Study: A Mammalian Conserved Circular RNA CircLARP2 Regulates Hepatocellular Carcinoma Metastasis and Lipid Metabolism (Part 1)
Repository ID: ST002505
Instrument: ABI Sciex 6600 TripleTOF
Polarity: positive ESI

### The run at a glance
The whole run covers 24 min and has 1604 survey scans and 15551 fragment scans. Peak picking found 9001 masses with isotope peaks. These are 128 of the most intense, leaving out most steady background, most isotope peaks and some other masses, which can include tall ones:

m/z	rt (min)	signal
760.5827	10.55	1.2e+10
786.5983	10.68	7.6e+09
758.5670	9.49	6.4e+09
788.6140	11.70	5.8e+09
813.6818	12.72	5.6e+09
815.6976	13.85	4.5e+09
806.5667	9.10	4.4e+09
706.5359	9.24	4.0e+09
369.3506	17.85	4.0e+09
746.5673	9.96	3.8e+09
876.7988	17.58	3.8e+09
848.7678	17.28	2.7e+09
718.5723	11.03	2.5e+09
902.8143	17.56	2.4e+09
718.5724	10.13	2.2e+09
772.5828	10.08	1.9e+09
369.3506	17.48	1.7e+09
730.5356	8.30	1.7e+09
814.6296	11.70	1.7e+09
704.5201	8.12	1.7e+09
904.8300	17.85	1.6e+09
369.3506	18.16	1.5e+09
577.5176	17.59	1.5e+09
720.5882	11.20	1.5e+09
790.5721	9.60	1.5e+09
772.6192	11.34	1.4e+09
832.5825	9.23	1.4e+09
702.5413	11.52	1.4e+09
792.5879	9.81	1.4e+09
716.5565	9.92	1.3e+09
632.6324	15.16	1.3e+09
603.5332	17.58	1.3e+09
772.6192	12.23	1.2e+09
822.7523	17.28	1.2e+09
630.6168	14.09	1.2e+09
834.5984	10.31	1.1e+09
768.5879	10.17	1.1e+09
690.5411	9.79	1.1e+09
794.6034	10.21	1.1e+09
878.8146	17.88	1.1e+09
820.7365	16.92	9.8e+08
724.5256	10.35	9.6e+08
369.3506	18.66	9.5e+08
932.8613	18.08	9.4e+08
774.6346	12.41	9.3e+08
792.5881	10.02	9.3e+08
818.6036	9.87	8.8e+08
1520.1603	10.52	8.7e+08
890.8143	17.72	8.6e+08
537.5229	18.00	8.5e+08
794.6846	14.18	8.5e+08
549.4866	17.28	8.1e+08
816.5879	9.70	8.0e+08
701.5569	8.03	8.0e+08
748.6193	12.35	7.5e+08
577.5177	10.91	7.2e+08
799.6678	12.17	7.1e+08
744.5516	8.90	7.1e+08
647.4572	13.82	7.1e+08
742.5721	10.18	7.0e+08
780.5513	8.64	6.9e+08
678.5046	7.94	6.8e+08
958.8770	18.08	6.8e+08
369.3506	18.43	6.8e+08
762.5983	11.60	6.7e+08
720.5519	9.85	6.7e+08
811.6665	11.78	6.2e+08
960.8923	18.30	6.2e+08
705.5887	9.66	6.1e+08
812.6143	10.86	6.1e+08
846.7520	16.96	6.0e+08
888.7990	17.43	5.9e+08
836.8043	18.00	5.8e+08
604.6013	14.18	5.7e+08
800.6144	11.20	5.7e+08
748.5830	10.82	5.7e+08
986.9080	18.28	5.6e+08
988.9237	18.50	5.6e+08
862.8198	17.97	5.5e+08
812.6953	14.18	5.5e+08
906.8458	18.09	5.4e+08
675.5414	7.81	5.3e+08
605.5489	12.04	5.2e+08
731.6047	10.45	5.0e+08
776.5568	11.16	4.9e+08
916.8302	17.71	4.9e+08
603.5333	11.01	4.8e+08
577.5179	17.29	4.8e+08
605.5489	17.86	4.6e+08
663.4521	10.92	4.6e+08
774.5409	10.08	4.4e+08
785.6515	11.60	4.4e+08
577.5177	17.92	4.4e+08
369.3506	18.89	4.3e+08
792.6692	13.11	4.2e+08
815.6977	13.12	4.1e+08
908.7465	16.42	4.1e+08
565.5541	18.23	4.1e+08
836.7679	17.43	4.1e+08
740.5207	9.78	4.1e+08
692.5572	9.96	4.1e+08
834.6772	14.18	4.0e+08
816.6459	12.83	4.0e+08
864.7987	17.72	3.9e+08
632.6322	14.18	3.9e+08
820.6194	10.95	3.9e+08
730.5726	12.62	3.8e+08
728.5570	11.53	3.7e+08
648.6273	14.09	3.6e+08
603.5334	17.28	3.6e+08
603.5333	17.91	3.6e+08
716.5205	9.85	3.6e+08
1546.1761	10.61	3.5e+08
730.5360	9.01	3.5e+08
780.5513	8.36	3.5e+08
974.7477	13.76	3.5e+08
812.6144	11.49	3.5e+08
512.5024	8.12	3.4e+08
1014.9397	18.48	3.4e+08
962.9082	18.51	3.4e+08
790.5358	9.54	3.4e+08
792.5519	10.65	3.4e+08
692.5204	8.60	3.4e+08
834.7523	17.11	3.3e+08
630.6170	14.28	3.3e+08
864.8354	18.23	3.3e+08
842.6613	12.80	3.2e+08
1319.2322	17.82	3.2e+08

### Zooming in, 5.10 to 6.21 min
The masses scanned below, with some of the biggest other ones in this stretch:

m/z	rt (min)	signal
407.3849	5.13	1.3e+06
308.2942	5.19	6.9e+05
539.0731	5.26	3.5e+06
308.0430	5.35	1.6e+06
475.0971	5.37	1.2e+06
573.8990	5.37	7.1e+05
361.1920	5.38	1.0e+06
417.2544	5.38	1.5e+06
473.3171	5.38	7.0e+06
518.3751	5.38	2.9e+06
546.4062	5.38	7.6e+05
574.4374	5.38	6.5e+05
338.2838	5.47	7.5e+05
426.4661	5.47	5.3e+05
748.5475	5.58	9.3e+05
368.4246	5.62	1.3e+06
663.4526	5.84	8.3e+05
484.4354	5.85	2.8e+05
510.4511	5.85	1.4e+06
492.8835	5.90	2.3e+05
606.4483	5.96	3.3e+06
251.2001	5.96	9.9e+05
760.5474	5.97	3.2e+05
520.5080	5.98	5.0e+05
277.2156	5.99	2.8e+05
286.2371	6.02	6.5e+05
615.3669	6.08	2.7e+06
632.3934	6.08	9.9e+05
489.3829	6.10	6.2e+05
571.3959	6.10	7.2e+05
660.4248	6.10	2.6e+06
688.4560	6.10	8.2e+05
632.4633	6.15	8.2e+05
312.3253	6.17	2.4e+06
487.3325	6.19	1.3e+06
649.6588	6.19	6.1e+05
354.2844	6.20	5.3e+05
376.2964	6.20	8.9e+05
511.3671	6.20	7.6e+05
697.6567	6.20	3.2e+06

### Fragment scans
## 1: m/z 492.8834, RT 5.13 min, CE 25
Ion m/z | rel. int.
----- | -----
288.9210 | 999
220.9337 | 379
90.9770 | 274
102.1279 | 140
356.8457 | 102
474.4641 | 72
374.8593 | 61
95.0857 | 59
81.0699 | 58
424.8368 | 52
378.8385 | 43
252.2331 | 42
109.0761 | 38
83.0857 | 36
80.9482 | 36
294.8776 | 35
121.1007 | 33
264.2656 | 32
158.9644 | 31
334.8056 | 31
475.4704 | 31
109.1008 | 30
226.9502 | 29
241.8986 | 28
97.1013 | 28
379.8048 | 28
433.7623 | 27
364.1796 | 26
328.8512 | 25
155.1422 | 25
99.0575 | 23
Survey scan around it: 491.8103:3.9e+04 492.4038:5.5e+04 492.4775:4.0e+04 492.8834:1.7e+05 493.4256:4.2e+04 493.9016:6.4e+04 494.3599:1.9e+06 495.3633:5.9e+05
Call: Reads as inorganic or metal-containing ion. (p = 0.80)

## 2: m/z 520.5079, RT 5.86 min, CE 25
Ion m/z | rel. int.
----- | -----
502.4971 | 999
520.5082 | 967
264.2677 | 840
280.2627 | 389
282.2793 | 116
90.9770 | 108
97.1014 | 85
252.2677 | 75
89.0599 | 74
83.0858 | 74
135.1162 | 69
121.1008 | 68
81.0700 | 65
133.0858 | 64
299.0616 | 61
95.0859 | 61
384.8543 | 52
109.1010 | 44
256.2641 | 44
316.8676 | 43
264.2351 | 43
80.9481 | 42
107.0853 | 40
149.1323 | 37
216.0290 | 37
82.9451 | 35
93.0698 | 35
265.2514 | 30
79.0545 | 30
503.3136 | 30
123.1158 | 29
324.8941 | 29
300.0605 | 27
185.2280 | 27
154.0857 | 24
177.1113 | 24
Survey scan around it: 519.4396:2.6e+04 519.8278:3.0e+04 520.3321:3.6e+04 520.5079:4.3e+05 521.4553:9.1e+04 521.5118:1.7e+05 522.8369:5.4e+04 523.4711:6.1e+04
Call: Fragments are those of a ceramide. Mass fits Cer 18:1;O2/16:0, C34H67NO3, as [M+H-H2O]+.
Fragment ions: 81.0700 C6H9+; 83.0858 C6H11+; 95.0859 C7H11+; 97.1014 C7H13+; 107.0853 C8H11+; 109.1010 C8H13+; 121.1008 C9H13+; 135.1162 C10H15+; 256.2641 C16H34NO+; 280.2627 C18H34NO+; 282.2793 C18H36NO+; 502.4971 C34H64NO+; 520.5082 precursor

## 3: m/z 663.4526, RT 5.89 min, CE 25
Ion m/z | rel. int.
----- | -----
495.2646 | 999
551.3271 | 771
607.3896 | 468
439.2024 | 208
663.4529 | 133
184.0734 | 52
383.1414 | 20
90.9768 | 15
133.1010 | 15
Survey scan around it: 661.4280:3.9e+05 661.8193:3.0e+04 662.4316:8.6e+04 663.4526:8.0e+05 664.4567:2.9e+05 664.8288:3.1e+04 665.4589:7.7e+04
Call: [M+H]+, C42H63O4P, CC(C)(C)c1ccc(OP(=O)(Oc2ccc(C(C)(C)C)cc2C(C)(C)C)Oc2ccc(C(C)(C)C)cc2C(C)(C)C)c(C(C)(C)C)c1, Tris(2,4-di-tert-butylphenyl)phosphate [level 2]. (Organic phosphoric acids and derivatives).
Fragment ions: 383.1414 C22H24O4P+; 439.2024 C26H32O4P+; 495.2646 C30H40O4P+; 551.3271 C34H48O4P+; 607.3896 C38H56O4P+; 663.4529 precursor

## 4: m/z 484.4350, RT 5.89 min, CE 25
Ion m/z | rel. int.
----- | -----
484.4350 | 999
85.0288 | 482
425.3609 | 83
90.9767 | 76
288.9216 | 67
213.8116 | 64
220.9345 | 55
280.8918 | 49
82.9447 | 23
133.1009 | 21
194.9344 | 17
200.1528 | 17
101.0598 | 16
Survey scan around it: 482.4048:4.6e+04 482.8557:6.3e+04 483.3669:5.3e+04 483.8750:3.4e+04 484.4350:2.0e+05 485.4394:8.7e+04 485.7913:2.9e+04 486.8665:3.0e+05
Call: Composition C29H58NO4+; not identified further. (p = 0.99). Likely class: Fatty Acyls.
Fragment ions: 85.0288 C4H5O2+; 133.1009 C10H13+; 484.4350 precursor

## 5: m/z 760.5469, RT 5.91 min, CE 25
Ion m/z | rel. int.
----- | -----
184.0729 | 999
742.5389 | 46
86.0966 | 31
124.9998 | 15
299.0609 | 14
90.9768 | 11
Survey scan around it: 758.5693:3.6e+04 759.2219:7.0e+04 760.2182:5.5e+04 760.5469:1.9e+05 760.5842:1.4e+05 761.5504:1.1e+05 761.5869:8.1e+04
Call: Ion C41H79NO9P+, likely [M+H]+ of C41H78NO9P; structure open. (p = 0.99). Likely class: Glycerophospholipids.
Fragment ions: 184.0729 C5H15NO4P+; 742.5389 C41H77NO8P+

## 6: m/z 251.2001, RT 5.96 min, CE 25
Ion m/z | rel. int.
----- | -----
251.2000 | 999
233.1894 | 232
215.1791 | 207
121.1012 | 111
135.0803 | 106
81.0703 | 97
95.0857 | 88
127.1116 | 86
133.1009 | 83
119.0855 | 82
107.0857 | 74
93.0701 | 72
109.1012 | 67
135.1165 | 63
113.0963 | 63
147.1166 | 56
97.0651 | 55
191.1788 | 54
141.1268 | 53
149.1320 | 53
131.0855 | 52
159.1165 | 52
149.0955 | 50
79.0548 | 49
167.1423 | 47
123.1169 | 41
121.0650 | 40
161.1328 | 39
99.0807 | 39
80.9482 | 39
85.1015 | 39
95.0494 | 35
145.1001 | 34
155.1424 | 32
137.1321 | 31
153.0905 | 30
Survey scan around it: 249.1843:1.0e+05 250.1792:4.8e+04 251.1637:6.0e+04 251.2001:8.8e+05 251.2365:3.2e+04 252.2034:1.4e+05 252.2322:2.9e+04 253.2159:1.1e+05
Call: Composition C16H27O2+; not identified further. (p = 1.00).
Fragment ions: 79.0548 C6H7+; 81.0703 C6H9+; 85.1015 C6H13+; 93.0701 C7H9+; 95.0494 C6H7O+; 95.0857 C7H11+; 97.0651 C6H9O+; 99.0807 C6H11O+; 107.0857 C8H11+; 109.1012 C8H13+; 113.0963 C7H13O+; 119.0855 C9H11+; 121.0650 C8H9O+; 121.1012 C9H13+; 123.1169 C9H15+; 127.1116 C8H15O+; 131.0855 C10H11+; 133.1009 C10H13+; 135.0803 C9H11O+; 135.1165 C10H15+; 137.1321 C10H17+; 141.1268 C9H17O+; 147.1166 C11H15+; 149.0955 C10H13O+; 149.1320 C11H17+; 153.0905 C9H13O2+; 155.1424 C10H19O+; 161.1328 C12H17+; 167.1423 C11H19O+; 191.1788 C14H23+; 215.1791 C16H23+; 233.1894 C16H25O+; 251.2000 precursor

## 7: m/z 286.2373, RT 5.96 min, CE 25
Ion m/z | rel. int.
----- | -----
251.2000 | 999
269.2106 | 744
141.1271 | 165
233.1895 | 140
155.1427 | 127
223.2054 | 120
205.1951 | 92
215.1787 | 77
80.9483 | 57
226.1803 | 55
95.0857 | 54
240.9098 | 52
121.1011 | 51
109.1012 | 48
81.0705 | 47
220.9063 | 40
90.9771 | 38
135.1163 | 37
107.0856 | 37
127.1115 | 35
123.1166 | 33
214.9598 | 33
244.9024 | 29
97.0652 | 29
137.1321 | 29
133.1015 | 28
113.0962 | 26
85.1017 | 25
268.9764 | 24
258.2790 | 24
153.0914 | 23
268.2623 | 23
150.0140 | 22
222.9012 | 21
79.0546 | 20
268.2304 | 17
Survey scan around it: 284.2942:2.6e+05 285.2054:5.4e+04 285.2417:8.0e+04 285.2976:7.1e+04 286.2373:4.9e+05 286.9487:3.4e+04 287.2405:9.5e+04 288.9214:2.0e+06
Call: Ion C16H32NO3+, likely [M+NH4]+ of C16H28O3; structure open. (p = 0.85).
Fragment ions: 81.0705 C6H9+; 95.0857 C7H11+; 109.1012 C8H13+; 121.1011 C9H13+; 141.1271 C9H17O+; 155.1427 C10H19O+; 205.1951 C15H25+; 215.1787 C16H23+; 223.2054 C15H27O+; 226.1803 C13H24NO2+; 233.1895 C16H25O+; 251.2000 C16H27O2+; 269.2106 C16H29O3+

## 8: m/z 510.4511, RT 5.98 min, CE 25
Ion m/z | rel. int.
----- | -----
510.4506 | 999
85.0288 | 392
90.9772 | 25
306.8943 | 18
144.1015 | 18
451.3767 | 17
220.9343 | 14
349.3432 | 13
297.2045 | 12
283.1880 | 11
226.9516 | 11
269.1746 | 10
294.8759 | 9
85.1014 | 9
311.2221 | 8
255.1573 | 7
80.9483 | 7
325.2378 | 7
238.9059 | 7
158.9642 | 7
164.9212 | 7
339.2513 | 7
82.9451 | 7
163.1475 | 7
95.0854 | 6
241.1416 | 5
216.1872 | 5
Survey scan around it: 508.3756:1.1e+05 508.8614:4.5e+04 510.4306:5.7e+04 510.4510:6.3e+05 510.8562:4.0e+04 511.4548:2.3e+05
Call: Fragments are those of a acylcarnitine. Mass fits CAR 24:1, C31H59NO4, as [M+H]+. Double-bond position and branching are not determined.
Fragment ions: 85.0288 C4H5O2+; 144.1015 C7H14NO2+; 510.4506 precursor

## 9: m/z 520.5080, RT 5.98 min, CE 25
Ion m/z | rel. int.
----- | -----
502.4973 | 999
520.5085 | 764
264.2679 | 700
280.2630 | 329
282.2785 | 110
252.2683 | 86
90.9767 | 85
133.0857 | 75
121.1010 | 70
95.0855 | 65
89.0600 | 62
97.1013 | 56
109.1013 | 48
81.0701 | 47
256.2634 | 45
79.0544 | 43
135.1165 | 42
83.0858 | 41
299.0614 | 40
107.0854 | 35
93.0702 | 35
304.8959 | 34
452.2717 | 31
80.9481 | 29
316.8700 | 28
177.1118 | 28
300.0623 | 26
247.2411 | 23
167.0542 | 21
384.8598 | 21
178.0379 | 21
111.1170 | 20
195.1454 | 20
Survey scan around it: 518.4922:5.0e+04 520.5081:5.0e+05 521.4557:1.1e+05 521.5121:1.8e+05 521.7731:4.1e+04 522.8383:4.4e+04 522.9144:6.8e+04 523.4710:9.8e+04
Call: Lipid: Cer 18:1;O2/16:0 (C34H67NO3, [M+H-H2O]+).
Fragment ions: 79.0544 C6H7+; 81.0701 C6H9+; 83.0858 C6H11+; 95.0855 C7H11+; 97.1013 C7H13+; 109.1013 C8H13+; 121.1010 C9H13+; 135.1165 C10H15+; 252.2683 C17H34N+; 256.2634 C16H34NO+; 264.2679 C18H34N+; 280.2630 C18H34NO+; 282.2785 C18H36NO+; 502.4973 C34H64NO+; 520.5085 precursor

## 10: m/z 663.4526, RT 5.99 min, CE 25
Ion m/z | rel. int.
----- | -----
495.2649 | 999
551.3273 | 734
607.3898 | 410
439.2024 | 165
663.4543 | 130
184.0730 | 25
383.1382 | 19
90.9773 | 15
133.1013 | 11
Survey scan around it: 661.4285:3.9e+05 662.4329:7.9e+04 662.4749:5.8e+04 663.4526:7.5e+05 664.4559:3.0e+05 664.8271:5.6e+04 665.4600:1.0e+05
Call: [M+H]+ of Tris(2,4-di-tert-butylphenyl)phosphate (C42H63O4P); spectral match. CC(C)(C)c1ccc(OP(=O)(Oc2ccc(C(C)(C)C)cc2C(C)(C)C)Oc2ccc(C(C)(C)C)cc2C(C)(C)C)c(C(C)(C)C)c1. (Organic acids and derivatives > Organic phosphoric acids and derivatives).
Fragment ions: 439.2024 C26H32O4P+; 495.2649 C30H40O4P+; 551.3273 C34H48O4P+; 607.3898 C38H56O4P+; 663.4543 precursor

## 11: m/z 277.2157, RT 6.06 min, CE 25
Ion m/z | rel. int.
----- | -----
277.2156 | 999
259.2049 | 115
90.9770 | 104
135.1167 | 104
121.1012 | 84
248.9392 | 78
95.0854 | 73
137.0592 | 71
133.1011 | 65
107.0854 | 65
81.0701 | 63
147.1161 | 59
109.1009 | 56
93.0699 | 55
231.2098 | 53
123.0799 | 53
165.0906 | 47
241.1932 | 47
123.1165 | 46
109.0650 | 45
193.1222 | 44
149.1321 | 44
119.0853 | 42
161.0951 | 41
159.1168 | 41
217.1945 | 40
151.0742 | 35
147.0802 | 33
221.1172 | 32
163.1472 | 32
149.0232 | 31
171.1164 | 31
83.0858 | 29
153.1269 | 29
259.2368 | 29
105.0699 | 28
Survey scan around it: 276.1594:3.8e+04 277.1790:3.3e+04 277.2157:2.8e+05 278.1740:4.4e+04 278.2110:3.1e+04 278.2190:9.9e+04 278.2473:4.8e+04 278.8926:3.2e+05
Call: Composition C18H29O2+; not identified further. (p = 1.00).
Fragment ions: 81.0701 C6H9+; 83.0858 C6H11+; 93.0699 C7H9+; 95.0854 C7H11+; 105.0699 C8H9+; 107.0854 C8H11+; 109.0650 C7H9O+; 109.1009 C8H13+; 119.0853 C9H11+; 121.1012 C9H13+; 123.0799 C8H11O+; 123.1165 C9H15+; 133.1011 C10H13+; 135.1167 C10H15+; 137.0592 C8H9O2+; 147.0802 C10H11O+; 147.1161 C11H15+; 149.1321 C11H17+; 153.1269 C10H17O+; 159.1168 C12H15+; 165.0906 C10H13O2+; 193.1222 C12H17O2+; 217.1945 C16H25+; 259.2049 C18H27O+; 277.2156 precursor

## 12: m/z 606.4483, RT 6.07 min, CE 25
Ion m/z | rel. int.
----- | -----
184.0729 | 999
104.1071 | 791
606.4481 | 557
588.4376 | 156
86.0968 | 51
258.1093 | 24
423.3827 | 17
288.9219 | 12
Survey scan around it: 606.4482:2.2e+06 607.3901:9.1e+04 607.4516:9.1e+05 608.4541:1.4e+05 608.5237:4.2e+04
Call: Fragments are those of a lysophosphatidylcholine. Mass fits LPC 24:1, C32H64NO7P, as [M+H]+.
Fragment ions: 86.0968 C5H12N+; 104.1071 C5H14NO+; 184.0729 C5H15NO4P+; 588.4376 C32H63NO6P+; 606.4481 precursor

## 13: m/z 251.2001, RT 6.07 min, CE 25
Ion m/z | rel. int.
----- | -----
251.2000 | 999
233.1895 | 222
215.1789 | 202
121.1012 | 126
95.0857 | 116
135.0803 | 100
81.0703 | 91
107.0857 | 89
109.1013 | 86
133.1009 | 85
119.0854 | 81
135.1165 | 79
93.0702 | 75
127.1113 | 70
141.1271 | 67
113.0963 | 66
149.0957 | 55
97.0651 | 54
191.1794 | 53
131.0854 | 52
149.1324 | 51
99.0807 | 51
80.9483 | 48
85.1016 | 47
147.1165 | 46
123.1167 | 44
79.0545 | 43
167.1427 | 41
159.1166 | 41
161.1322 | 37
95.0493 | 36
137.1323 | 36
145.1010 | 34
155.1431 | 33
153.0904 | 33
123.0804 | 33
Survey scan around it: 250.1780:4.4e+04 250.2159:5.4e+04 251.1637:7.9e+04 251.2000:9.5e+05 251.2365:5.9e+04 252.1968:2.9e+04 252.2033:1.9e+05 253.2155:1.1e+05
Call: Composition C16H27O2+; not identified further. (p = 1.00).
Fragment ions: 79.0545 C6H7+; 81.0703 C6H9+; 85.1016 C6H13+; 93.0702 C7H9+; 95.0493 C6H7O+; 95.0857 C7H11+; 97.0651 C6H9O+; 99.0807 C6H11O+; 107.0857 C8H11+; 109.1013 C8H13+; 113.0963 C7H13O+; 119.0854 C9H11+; 121.1012 C9H13+; 123.0804 C8H11O+; 123.1167 C9H15+; 127.1113 C8H15O+; 131.0854 C10H11+; 133.1009 C10H13+; 135.0803 C9H11O+; 135.1165 C10H15+; 137.1323 C10H17+; 141.1271 C9H17O+; 147.1165 C11H15+; 149.0957 C10H13O+; 149.1324 C11H17+; 153.0904 C9H13O2+; 155.1431 C10H19O+; 161.1322 C12H17+; 167.1427 C11H19O+; 191.1794 C14H23+; 215.1789 C16H23+; 233.1895 C16H25O+; 251.2000 precursor

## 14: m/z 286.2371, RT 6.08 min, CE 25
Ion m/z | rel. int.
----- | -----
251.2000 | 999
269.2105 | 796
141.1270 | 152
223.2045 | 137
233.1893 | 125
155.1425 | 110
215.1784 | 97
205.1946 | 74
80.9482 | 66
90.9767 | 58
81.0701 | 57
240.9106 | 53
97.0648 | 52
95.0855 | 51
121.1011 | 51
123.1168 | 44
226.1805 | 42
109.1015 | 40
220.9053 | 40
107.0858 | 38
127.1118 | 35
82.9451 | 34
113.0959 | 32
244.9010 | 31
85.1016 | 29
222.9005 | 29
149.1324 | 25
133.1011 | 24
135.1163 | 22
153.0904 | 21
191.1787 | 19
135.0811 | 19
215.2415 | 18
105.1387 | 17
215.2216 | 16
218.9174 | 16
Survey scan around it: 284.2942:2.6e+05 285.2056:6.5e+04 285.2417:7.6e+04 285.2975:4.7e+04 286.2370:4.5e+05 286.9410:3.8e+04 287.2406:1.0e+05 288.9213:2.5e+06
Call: Ion C16H32NO3+, likely [M+NH4]+ of C16H28O3; structure open. (p = 0.84).
Fragment ions: 81.0701 C6H9+; 95.0855 C7H11+; 97.0648 C6H9O+; 121.1011 C9H13+; 123.1168 C9H15+; 141.1270 C9H17O+; 155.1425 C10H19O+; 205.1946 C15H25+; 226.1805 C13H24NO2+; 233.1893 C16H25O+; 251.2000 C16H27O2+; 269.2105 C16H29O3+

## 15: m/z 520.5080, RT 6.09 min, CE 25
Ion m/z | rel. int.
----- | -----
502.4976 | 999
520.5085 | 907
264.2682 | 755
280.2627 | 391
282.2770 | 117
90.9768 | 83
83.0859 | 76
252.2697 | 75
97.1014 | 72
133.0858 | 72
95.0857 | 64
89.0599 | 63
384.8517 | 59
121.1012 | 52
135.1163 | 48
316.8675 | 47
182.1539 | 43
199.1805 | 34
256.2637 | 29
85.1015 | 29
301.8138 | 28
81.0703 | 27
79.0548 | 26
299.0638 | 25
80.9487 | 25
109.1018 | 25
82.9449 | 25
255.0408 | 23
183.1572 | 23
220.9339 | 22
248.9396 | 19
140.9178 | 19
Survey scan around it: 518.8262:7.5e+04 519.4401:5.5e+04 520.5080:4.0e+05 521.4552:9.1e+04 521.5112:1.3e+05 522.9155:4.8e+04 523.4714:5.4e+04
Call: Lipid: Cer 18:1;O2/16:0 (C34H67NO3, [M+H-H2O]+).
Fragment ions: 83.0859 C6H11+; 95.0857 C7H11+; 97.1014 C7H13+; 121.1012 C9H13+; 135.1163 C10H15+; 182.1539 C11H20NO+; 252.2697 C17H34N+; 264.2682 C18H34N+; 280.2627 C18H34NO+; 502.4976 C34H64NO+; 520.5085 precursor

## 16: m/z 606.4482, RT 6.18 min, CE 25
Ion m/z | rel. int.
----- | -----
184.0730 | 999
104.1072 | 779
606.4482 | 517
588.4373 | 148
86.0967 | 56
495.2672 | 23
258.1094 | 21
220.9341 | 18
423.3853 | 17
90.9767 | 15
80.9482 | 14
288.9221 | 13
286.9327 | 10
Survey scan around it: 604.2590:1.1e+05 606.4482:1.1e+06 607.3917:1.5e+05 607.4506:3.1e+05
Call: Fragments are those of a lysophosphatidylcholine. Mass fits LPC 24:1, C32H64NO7P, as [M+H]+.
Fragment ions: 86.0967 C5H12N+; 104.1072 C5H14NO+; 184.0730 C5H15NO4P+; 588.4373 C32H63NO6P+; 606.4482 precursor

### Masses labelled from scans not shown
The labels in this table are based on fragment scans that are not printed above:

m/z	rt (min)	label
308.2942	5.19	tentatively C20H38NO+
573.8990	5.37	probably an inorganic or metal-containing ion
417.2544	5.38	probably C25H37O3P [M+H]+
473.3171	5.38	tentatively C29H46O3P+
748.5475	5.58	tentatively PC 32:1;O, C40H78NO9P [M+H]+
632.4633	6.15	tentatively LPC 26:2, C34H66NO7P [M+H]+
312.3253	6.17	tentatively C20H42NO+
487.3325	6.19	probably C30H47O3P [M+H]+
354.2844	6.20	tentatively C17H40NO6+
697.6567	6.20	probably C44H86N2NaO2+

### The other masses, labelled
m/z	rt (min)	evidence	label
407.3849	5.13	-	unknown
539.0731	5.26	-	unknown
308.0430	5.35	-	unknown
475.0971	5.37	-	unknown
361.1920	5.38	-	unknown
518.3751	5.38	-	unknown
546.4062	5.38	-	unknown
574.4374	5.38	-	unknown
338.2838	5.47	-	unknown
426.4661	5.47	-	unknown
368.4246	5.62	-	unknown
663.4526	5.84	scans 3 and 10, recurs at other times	putatively Tris(2,4-di-tert-butylphenyl)phosphate, C42H63O4P [M+H]+, usually a lab contaminant (perhaps background, or a peak's tail)
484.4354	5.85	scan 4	C29H58NO4+
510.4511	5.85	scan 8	CAR 24:1, C31H59NO4 [M+H]+
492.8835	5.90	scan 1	probably an inorganic or metal-containing ion
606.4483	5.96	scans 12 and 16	LPC 24:1, C32H64NO7P [M+H]+
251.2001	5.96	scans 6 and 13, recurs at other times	C16H27O2+ (perhaps background, or a peak's tail)
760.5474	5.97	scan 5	probably C41H78NO9P [M+H]+
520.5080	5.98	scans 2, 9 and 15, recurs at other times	Cer 18:1;O2/16:0, C34H67NO3 [M+H-H2O]+ (perhaps background, or a peak's tail)
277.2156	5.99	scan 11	C18H29O2+
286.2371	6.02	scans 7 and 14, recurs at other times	probably C16H28O3 [M+NH4]+ (perhaps background, or a peak's tail)
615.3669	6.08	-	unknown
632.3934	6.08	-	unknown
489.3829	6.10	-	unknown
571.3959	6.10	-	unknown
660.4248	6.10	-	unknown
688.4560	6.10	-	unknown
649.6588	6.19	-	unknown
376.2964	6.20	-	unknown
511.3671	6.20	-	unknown